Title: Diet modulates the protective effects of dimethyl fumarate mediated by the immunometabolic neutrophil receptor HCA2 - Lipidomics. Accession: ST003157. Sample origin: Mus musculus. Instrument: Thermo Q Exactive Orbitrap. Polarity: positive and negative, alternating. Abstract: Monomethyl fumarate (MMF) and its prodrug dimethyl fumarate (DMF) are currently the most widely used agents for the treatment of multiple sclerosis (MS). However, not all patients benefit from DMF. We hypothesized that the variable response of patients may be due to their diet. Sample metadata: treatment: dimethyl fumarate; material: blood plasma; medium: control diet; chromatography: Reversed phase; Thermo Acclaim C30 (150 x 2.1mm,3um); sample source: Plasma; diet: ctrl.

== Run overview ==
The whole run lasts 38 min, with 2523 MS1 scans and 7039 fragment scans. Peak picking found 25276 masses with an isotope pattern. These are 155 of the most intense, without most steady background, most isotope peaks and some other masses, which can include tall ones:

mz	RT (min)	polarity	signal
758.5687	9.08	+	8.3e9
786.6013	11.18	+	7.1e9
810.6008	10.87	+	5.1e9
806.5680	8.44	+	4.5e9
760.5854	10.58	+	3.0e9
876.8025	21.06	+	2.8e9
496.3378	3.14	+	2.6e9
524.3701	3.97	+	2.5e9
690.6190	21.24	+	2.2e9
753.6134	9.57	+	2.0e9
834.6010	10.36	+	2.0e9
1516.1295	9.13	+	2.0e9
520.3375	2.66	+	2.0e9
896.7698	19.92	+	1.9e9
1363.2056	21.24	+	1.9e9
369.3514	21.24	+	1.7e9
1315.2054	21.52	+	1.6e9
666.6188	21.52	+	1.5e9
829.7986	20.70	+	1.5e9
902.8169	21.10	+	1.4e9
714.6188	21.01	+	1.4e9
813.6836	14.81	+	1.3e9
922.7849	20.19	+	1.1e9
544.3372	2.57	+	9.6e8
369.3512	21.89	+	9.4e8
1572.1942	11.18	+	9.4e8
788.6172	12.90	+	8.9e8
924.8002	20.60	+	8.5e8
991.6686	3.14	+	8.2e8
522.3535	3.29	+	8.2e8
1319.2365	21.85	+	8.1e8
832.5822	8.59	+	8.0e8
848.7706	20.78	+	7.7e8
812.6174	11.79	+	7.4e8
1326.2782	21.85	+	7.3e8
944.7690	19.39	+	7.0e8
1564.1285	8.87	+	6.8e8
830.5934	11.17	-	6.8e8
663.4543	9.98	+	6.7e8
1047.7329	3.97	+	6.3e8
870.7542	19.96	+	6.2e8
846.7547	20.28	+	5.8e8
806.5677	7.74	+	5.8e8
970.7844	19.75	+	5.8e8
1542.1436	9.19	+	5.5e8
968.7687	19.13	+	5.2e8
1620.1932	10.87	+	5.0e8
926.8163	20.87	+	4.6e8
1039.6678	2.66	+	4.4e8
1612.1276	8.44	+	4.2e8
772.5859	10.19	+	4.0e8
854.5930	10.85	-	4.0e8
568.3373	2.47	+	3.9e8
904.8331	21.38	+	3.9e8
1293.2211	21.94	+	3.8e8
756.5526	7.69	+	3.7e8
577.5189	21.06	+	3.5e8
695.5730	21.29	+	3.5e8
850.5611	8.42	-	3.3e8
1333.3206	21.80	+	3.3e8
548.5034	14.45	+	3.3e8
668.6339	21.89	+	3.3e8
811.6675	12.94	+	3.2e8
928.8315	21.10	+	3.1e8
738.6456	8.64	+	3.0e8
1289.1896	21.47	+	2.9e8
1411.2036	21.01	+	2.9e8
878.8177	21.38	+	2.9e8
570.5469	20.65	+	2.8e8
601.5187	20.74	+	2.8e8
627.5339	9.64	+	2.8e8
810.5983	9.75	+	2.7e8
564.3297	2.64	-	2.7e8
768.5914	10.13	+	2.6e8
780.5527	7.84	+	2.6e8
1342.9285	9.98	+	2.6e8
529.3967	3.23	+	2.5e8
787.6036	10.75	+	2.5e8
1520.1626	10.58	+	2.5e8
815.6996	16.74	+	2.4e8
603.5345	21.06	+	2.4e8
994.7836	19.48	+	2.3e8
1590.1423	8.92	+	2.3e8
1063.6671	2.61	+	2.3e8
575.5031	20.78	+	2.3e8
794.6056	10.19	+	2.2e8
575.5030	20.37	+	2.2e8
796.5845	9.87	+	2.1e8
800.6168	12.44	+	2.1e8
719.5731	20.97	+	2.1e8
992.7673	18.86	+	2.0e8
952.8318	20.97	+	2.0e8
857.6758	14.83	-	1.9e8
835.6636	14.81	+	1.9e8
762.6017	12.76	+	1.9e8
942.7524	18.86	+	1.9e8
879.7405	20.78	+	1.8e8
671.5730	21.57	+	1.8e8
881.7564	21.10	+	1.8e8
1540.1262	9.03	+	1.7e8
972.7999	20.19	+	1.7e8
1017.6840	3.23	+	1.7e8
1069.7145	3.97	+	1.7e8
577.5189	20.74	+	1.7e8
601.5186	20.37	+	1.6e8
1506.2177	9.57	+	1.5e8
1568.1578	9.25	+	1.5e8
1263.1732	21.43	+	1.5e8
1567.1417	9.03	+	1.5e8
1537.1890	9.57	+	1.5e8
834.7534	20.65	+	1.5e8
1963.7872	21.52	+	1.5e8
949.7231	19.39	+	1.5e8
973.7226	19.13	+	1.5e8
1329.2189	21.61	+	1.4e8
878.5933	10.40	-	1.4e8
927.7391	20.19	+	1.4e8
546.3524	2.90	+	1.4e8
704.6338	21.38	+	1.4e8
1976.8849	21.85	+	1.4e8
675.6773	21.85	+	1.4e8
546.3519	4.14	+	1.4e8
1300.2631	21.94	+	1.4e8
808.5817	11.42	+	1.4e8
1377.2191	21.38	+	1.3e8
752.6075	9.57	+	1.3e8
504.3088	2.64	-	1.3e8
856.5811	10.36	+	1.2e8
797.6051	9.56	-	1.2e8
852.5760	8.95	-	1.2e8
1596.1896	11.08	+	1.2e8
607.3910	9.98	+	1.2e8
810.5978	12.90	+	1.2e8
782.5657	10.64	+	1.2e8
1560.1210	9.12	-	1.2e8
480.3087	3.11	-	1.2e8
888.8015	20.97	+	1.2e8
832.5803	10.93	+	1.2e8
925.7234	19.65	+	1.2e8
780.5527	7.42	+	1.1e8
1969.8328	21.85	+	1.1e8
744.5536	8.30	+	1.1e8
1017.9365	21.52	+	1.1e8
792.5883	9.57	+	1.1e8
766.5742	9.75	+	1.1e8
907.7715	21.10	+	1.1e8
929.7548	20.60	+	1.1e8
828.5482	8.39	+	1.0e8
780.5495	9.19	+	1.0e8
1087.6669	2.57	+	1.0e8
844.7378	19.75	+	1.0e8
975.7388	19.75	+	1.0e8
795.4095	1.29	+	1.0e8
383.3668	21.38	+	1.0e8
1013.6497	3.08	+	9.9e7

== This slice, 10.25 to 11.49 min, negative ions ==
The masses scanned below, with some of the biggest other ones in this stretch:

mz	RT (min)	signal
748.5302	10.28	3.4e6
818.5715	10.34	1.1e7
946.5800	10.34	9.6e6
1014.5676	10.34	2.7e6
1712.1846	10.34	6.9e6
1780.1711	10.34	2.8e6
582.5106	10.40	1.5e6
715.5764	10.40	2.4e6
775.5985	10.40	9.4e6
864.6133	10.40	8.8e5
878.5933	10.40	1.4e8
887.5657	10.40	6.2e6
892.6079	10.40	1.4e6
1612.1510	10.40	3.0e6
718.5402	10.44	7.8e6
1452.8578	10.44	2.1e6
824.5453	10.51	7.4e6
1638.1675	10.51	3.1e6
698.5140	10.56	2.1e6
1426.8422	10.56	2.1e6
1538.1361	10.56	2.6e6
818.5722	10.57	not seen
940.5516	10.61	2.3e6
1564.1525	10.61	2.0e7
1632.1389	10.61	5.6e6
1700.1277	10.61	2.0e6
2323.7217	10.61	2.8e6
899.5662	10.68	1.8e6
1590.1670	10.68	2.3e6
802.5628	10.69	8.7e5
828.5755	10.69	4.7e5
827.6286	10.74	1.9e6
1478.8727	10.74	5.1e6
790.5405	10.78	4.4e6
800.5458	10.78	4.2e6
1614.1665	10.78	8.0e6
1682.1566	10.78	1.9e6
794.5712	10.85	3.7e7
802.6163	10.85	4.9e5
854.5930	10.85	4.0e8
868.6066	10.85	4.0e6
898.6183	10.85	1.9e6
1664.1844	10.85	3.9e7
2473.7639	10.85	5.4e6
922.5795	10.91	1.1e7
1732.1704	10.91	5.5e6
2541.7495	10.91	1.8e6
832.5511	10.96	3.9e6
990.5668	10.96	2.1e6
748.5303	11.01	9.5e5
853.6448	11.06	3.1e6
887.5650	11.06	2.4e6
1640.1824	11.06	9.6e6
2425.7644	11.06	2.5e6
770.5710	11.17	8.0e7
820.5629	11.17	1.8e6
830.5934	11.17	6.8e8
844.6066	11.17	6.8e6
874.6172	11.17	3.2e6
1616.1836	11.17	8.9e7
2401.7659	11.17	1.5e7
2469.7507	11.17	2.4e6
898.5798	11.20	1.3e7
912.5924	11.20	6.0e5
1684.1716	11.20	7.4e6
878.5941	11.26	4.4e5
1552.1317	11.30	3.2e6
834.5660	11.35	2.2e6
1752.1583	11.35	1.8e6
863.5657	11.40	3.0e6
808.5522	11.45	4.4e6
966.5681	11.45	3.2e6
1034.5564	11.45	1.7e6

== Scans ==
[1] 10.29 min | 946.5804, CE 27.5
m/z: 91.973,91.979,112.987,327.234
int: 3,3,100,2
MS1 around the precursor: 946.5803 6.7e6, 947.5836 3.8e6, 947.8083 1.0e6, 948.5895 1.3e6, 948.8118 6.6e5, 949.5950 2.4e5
Ion formula probably C52H85NO12P-. This scan alone may not settle the call.

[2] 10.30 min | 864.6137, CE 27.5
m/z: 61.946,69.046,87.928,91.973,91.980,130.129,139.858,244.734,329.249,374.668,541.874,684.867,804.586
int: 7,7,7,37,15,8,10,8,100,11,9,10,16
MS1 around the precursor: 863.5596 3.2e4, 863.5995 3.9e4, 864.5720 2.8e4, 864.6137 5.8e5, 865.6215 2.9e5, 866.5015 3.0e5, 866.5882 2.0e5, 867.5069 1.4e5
Likely the lipid PC O-40:6 (C48H86NO7P, [M+HCOO]-).

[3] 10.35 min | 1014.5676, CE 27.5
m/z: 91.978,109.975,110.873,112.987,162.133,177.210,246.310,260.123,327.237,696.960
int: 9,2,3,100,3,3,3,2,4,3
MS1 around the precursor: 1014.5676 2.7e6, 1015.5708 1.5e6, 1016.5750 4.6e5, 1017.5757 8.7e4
Ion formula probably C53H86NNaO14P-. This ion alone may not settle the call.

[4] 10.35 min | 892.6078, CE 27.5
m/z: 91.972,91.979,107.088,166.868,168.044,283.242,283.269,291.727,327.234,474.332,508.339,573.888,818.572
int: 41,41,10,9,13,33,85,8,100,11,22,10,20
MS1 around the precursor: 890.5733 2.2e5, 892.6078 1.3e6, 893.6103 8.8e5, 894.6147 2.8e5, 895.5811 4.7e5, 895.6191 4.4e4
Lipid PC 40:6 (C48H84NO8P, [M+CH3COO]-); chains and positions are not fixed.

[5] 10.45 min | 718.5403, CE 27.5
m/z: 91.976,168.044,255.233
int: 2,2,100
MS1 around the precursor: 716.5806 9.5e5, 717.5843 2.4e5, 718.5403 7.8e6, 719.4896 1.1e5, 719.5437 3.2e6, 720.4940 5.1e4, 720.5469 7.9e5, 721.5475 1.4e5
Likely the lipid PE 34:0 (C39H78NO8P, [M-H]-).

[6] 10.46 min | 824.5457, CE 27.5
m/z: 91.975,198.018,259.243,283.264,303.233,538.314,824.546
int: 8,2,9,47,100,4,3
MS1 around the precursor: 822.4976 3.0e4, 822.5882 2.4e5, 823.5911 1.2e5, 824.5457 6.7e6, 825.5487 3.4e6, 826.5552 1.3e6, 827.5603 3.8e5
Ion C45H79NO10P-, likely [M-H]- of C45H80NO10P; structure open.
Candidates for C45H80NO10P [M-H]-, with the chance of each:
  CCCCCC=CCC=CCC=CCC=CCCCC(=O)OC(COC(=O)CCCCCCCCCCCCCCCCC)COP(=O)(O)OCCNCC(=O)O: 0.09
  CCCCCC=CCC=CCC=CCC=CCCCC(=O)OC(COC(=O)CCCCCCCCCCCCCCCCC)COP(=O)(O)OCCNC(=O)OC (in silico): 0.03
  other: 0.88

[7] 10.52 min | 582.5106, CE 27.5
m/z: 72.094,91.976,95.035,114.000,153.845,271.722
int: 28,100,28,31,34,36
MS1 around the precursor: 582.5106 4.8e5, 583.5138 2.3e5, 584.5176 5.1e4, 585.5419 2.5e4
Ion formula probably C35H68NO5-.

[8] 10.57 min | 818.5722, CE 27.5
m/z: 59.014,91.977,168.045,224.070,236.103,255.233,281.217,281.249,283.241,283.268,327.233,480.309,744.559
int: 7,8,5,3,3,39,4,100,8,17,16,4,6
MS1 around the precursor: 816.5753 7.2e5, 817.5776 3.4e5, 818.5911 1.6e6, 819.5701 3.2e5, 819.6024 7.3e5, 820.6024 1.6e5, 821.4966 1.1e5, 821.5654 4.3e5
Ion C47H81NO8P-, likely [M-H]- of C47H82NO8P; structure open.
Candidates for C47H82NO8P [M-H]-, with the chance of each:
  CCCCCC=CCC=CCC=CCC=CCC=CCCC(=O)OCC(COP(=O)(O)OCCN(C)C)OC(=O)CCCCCCCC=CCCCCCCCC: 0.10
  CCC=CCC=CCC=CCC=CCC=CCC=CCCC(=O)OC(COC(=O)CCCCCCCCCCCCCCCCC)COP(=O)(O)OCCN(C)C: 0.08
  other: 0.82

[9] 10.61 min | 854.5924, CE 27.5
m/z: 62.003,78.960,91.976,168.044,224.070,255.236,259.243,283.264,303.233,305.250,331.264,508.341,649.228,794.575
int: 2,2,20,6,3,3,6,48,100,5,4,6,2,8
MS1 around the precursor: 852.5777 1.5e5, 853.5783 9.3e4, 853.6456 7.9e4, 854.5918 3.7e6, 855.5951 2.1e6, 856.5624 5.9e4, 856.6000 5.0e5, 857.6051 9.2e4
Fragments are those of a phosphatidylcholine. Mass fits PC 18:0_20:4, C46H84NO8P, as [M+HCOO]-.

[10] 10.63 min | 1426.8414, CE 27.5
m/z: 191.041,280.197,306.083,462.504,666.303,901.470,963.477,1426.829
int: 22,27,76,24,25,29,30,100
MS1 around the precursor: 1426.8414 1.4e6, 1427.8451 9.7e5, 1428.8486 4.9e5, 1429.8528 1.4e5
Ion C69H124N3O27-, likely [M-H]- of C69H125N3O27; structure open. This scan alone may not settle the call.
Candidates for C69H125N3O27 [M-H]-, with the chance of each:
  CCCCCCCCCCCCCC=CC(O)C(COC1OC(CO)C(OC2OC(CO)C(OC3OC(CO)C(O)C(O)C3NC(C)=O)C(OC3(C(=O)O)CC(O)C(NC(=O)CO)C(C(O)C(O)CO)O3)C2O)C(O)C1O)NC(=O)CCCCCCCCCCCCCCCCCCC: 0.21
  other: 0.79

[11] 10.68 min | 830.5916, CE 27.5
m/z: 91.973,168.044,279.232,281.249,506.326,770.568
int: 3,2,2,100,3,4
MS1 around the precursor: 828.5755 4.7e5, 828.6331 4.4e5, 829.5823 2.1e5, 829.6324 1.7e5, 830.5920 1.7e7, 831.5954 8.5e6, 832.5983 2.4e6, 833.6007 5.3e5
The fragments point to phosphatidylcholine: PC 18:1_18:1, C44H84NO8P, [M+HCOO]-.

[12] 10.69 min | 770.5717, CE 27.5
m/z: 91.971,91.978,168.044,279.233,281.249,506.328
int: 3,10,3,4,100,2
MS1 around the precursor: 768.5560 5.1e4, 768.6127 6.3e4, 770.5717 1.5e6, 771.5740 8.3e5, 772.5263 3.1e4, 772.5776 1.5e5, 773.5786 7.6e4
Ion C43H81NO8P-, likely [M-H]- of C43H82NO8P; structure open.
Candidates for C43H82NO8P [M-H]-, with the chance of each:
  PE-NMe2(18:1(11Z)/18:1(9Z)), CCCCCCC=CCCCCCCCCCC(=O)OCC(COP(=O)(O)OCCN(C)C)OC(=O)CCCCCCCC=CCCCCCCCC: 0.11
  other: 0.89

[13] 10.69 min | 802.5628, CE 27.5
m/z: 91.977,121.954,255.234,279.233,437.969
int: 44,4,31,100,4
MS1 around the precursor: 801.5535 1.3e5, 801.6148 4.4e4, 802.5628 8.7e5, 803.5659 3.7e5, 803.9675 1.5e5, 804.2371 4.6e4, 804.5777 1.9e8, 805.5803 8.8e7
Ion C43H81NO10P-, likely [M+HCOO]- of C42H80NO8P; structure open.

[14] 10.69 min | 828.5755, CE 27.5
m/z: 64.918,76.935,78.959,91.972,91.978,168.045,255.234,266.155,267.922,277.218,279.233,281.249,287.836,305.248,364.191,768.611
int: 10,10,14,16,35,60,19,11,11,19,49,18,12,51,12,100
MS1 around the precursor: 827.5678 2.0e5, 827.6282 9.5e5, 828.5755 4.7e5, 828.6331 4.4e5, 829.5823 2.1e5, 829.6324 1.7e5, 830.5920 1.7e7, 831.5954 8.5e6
Composition C45H83NO10P-; not identified further.

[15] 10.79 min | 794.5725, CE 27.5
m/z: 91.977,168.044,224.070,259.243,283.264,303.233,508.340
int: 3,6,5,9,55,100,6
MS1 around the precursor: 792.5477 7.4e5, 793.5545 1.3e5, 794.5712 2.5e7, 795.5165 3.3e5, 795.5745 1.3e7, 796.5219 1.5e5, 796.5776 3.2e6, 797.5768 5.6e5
Ion C45H81NO8P-, likely [M-H]- of C45H82NO8P; structure open.

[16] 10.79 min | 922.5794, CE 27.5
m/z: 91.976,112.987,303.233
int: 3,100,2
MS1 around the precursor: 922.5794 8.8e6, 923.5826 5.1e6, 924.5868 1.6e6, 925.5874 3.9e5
Comes out with scan 9, and the two masses fit one molecule, C46H84NO8P, as [M+HCOO]- there and [M+HCOO+HCOONa]- here. From this scan alone: Ion formula probably C50H85NO12P-. This scan alone may not settle the call.

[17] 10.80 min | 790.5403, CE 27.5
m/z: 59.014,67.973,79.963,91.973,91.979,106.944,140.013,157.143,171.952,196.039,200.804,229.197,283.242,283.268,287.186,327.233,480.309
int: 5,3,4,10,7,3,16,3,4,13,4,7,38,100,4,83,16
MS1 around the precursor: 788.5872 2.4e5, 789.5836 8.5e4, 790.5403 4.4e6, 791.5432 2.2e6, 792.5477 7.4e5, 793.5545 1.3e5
Composition C45H77NO8P-; not identified further.

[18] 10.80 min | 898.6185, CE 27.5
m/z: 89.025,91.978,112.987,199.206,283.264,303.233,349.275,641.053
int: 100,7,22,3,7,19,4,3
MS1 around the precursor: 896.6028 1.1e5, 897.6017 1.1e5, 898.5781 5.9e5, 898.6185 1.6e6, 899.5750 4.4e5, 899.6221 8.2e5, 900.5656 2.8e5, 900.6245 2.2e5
Ion formula probably C49H89NO11P-. This ion alone may not settle the call.

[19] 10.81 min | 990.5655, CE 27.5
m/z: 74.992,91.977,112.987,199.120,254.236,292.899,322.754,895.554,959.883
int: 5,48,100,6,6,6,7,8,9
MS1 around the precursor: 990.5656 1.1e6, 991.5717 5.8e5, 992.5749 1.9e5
Ion formula probably C51H86NNaO14P-. This ion alone may not settle the call.

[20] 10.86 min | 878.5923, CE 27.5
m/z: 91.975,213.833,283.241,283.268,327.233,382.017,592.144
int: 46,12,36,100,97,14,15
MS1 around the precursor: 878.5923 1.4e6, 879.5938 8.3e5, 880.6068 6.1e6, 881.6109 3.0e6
This mass peaks at the same time as that of scan 4, and the two masses fit one molecule, C48H84NO8P, as [M+CH3COO]- there and [M+HCOO]- here. The ion is then C49H85NO10P-.

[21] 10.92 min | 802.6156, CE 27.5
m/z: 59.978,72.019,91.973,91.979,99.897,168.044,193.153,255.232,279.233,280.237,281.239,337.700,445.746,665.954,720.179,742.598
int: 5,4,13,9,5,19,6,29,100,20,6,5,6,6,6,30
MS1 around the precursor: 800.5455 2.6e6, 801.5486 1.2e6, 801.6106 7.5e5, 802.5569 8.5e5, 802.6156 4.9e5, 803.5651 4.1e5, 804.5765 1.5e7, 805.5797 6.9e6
Neutral losses: C2H4O2 to 742.598. Lipid SM 38:2;O2 (C43H85N2O6P, [M+HCOO]-); chains and positions are not fixed. The selected precursor is its M+1 isotope peak. The spectrum may be mixed.

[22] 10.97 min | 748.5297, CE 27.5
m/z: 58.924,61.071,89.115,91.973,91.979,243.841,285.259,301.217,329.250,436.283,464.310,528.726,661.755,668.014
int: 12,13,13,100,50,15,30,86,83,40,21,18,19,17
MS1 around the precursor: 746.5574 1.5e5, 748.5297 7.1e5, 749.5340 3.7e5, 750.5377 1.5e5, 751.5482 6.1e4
Composition C43H75NO7P-; not identified further. Class: Glycerophospholipids. This scan alone may not settle the call.

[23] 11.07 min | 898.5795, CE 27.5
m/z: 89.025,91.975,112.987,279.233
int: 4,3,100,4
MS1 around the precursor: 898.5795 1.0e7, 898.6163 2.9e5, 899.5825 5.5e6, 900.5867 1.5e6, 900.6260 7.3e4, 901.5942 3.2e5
This mass peaks at the same time as that of scan 11, and the two masses fit one molecule, C44H84NO8P, as [M+HCOO]- there and [M+HCOO+HCOONa]- here. That would make the ion C46H86NNaO12P-.

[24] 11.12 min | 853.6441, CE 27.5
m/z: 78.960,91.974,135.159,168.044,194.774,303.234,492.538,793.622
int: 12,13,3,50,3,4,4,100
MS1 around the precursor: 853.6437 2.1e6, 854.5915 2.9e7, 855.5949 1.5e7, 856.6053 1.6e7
Neutral losses: C2H4O2 to 793.622. Likely the lipid SM 42:4;O2 (C47H89N2O6P, [M+HCOO]-).

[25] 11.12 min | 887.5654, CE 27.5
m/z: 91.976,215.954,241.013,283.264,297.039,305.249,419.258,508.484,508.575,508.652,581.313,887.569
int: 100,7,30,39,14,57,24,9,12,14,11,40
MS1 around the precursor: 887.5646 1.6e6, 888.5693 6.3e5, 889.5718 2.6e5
Lipid: PI 18:0_20:3 (C47H85O13P, [M-H]-). Chain lengths come from the fragments; sn-positions and double-bond positions are open.

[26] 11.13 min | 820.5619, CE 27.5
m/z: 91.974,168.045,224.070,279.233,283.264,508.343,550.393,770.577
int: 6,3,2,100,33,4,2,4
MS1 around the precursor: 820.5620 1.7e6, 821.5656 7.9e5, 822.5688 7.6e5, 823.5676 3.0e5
This mass peaks at the same time as that of scan 11, and the two masses fit one molecule, C44H84NO8P, as [M+HCOO]- there and [M+Cl]- here. Tentatively the lipid PC 36:2 (C44H84NO8P, [M+Cl]-).

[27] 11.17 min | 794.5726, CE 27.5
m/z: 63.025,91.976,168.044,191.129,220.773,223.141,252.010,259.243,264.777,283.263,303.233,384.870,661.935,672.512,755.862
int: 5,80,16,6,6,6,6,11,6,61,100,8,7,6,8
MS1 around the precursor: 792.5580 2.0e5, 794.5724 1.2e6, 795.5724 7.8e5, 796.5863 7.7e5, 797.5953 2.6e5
Ion C45H81NO8P-, likely [M-H]- of C45H82NO8P; structure open.

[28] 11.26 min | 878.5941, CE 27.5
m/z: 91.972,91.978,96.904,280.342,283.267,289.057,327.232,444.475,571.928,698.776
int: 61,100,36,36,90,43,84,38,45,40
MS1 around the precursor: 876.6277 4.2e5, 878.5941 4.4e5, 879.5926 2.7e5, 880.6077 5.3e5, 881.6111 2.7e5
Ion formula probably C49H85NO10P-. This scan alone may not settle the call. Much of the strong signal is not assigned to this ion.

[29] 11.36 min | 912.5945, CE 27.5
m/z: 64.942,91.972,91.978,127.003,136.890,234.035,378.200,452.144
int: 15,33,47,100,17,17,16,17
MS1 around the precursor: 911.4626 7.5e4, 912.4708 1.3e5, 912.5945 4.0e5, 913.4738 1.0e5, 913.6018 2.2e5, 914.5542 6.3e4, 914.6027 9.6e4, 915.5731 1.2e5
Ion formula probably C47H88NNaO12P-. This ion alone may not settle the call.

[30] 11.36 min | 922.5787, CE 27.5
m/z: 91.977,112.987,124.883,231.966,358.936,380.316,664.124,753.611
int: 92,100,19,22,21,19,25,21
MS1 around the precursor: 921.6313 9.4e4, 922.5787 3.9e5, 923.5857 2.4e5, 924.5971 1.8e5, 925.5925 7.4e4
This mass peaks at the same time as that of scan 9, and the two masses fit one molecule, C46H84NO8P, as [M+HCOO]- there and [M+HCOO+HCOONa]- here. So this ion is probably C48H86NNaO12P-.

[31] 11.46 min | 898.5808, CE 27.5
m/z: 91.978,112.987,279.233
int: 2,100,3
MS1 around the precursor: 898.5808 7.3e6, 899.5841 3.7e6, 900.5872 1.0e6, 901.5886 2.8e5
This mass peaks at the same time as that of scan 11, and the two masses fit one molecule, C44H84NO8P, as [M+HCOO]- there and [M+HCOO+HCOONa]- here. So this ion is probably C46H86NNaO12P-.

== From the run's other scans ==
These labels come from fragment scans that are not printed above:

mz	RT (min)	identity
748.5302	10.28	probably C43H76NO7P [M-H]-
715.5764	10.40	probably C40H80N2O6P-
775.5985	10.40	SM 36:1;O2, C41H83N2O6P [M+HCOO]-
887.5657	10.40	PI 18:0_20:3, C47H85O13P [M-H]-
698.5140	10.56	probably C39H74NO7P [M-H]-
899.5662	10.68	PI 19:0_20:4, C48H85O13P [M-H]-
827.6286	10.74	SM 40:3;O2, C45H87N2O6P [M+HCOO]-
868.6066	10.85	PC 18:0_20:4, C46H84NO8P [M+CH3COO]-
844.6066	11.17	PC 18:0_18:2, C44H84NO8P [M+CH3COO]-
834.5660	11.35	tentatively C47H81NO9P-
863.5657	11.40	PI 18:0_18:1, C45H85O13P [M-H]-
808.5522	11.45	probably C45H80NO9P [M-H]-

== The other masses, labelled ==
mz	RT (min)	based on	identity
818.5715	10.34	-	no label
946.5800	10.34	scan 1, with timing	tentatively C52H85NO12P-, though it may just be [M+CF3COO]- of the molecule that gives 892.6079 (likely PC 40:6)
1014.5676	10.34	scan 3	tentatively C53H86NNaO14P-
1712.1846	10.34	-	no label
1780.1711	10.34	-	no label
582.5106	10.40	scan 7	tentatively C35H68NO5-
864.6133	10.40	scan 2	likely PC O-40:6, C48H86NO7P [M+HCOO]-
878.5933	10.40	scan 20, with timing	probably [M+HCOO]- of the molecule that gives 892.6079 (likely PC 40:6)
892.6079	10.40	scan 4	likely PC 40:6, C48H84NO8P [M+CH3COO]-
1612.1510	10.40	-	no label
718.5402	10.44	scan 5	likely PE 34:0, C39H78NO8P [M-H]-
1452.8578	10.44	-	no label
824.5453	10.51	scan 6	probably C45H80NO10P [M-H]-
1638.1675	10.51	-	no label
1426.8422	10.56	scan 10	probably C69H125N3O27 [M-H]-
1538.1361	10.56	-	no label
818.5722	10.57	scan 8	probably C47H82NO8P [M-H]- (not in the survey scan, so doubtful)
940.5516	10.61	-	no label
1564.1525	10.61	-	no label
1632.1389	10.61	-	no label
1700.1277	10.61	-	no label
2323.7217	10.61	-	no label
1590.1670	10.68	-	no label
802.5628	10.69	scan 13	probably C42H80NO8P [M+HCOO]-
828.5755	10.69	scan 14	C45H83NO10P-
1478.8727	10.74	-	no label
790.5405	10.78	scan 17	probably C45H77NO8P-
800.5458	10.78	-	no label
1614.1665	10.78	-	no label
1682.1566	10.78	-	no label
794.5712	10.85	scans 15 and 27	probably C45H82NO8P [M-H]-
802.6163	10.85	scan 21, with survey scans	probably an isotope peak of 801.6118
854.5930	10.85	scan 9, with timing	probably [M+HCOO]- of the molecule that gives 868.6066 (PC 18:0_20:4)
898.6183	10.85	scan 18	tentatively C49H89NO11P-
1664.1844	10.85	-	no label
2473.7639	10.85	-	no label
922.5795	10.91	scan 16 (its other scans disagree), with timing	tentatively C50H85NO12P-, though it may just be [M+HCOO+HCOONa]- of the molecule that gives 854.5930 (PC 18:0_20:4)
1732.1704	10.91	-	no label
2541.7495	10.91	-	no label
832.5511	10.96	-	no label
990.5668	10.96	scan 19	tentatively C51H86NNaO14P-
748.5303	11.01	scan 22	probably C43H75NO7P-
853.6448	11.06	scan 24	likely SM 42:4;O2, C47H89N2O6P [M+HCOO]-
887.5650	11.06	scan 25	PI 18:0_20:3, C47H85O13P [M-H]-
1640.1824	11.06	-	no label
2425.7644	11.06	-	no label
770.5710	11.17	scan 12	probably C43H82NO8P [M-H]-
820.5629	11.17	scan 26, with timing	probably [M+Cl]- of the molecule that gives 830.5934 (PC 18:1_18:1)
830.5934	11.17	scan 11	PC 18:1_18:1, C44H84NO8P [M+HCOO]-
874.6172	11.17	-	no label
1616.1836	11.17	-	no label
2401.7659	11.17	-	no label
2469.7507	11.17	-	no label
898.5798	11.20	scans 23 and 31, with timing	probably [M+HCOO+HCOONa]- of the molecule that gives 830.5934 (PC 18:1_18:1)
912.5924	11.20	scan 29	tentatively C47H88NNaO12P-
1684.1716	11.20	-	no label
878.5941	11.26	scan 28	tentatively C49H85NO10P- (the spectrum may be mixed)
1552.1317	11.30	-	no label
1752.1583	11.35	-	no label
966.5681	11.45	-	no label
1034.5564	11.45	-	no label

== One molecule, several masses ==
- At 10.40 min, 2 masses probably come from one molecule, likely PC 40:6 (C48H84NO8P): 892.6079 [M+CH3COO]- and 878.5933 [M+HCOO]-.
- At 10.85 min, 2 masses probably come from one molecule, PC 18:0_20:4 (C46H84NO8P): 868.6066 [M+CH3COO]- and 854.5930 [M+HCOO]-.
- At 11.17 min, 3 masses probably come from one molecule, PC 18:1_18:1 (C44H84NO8P): 830.5934 [M+HCOO]-, 820.5629 [M+Cl]- and 898.5798 [M+HCOO+HCOONa]-.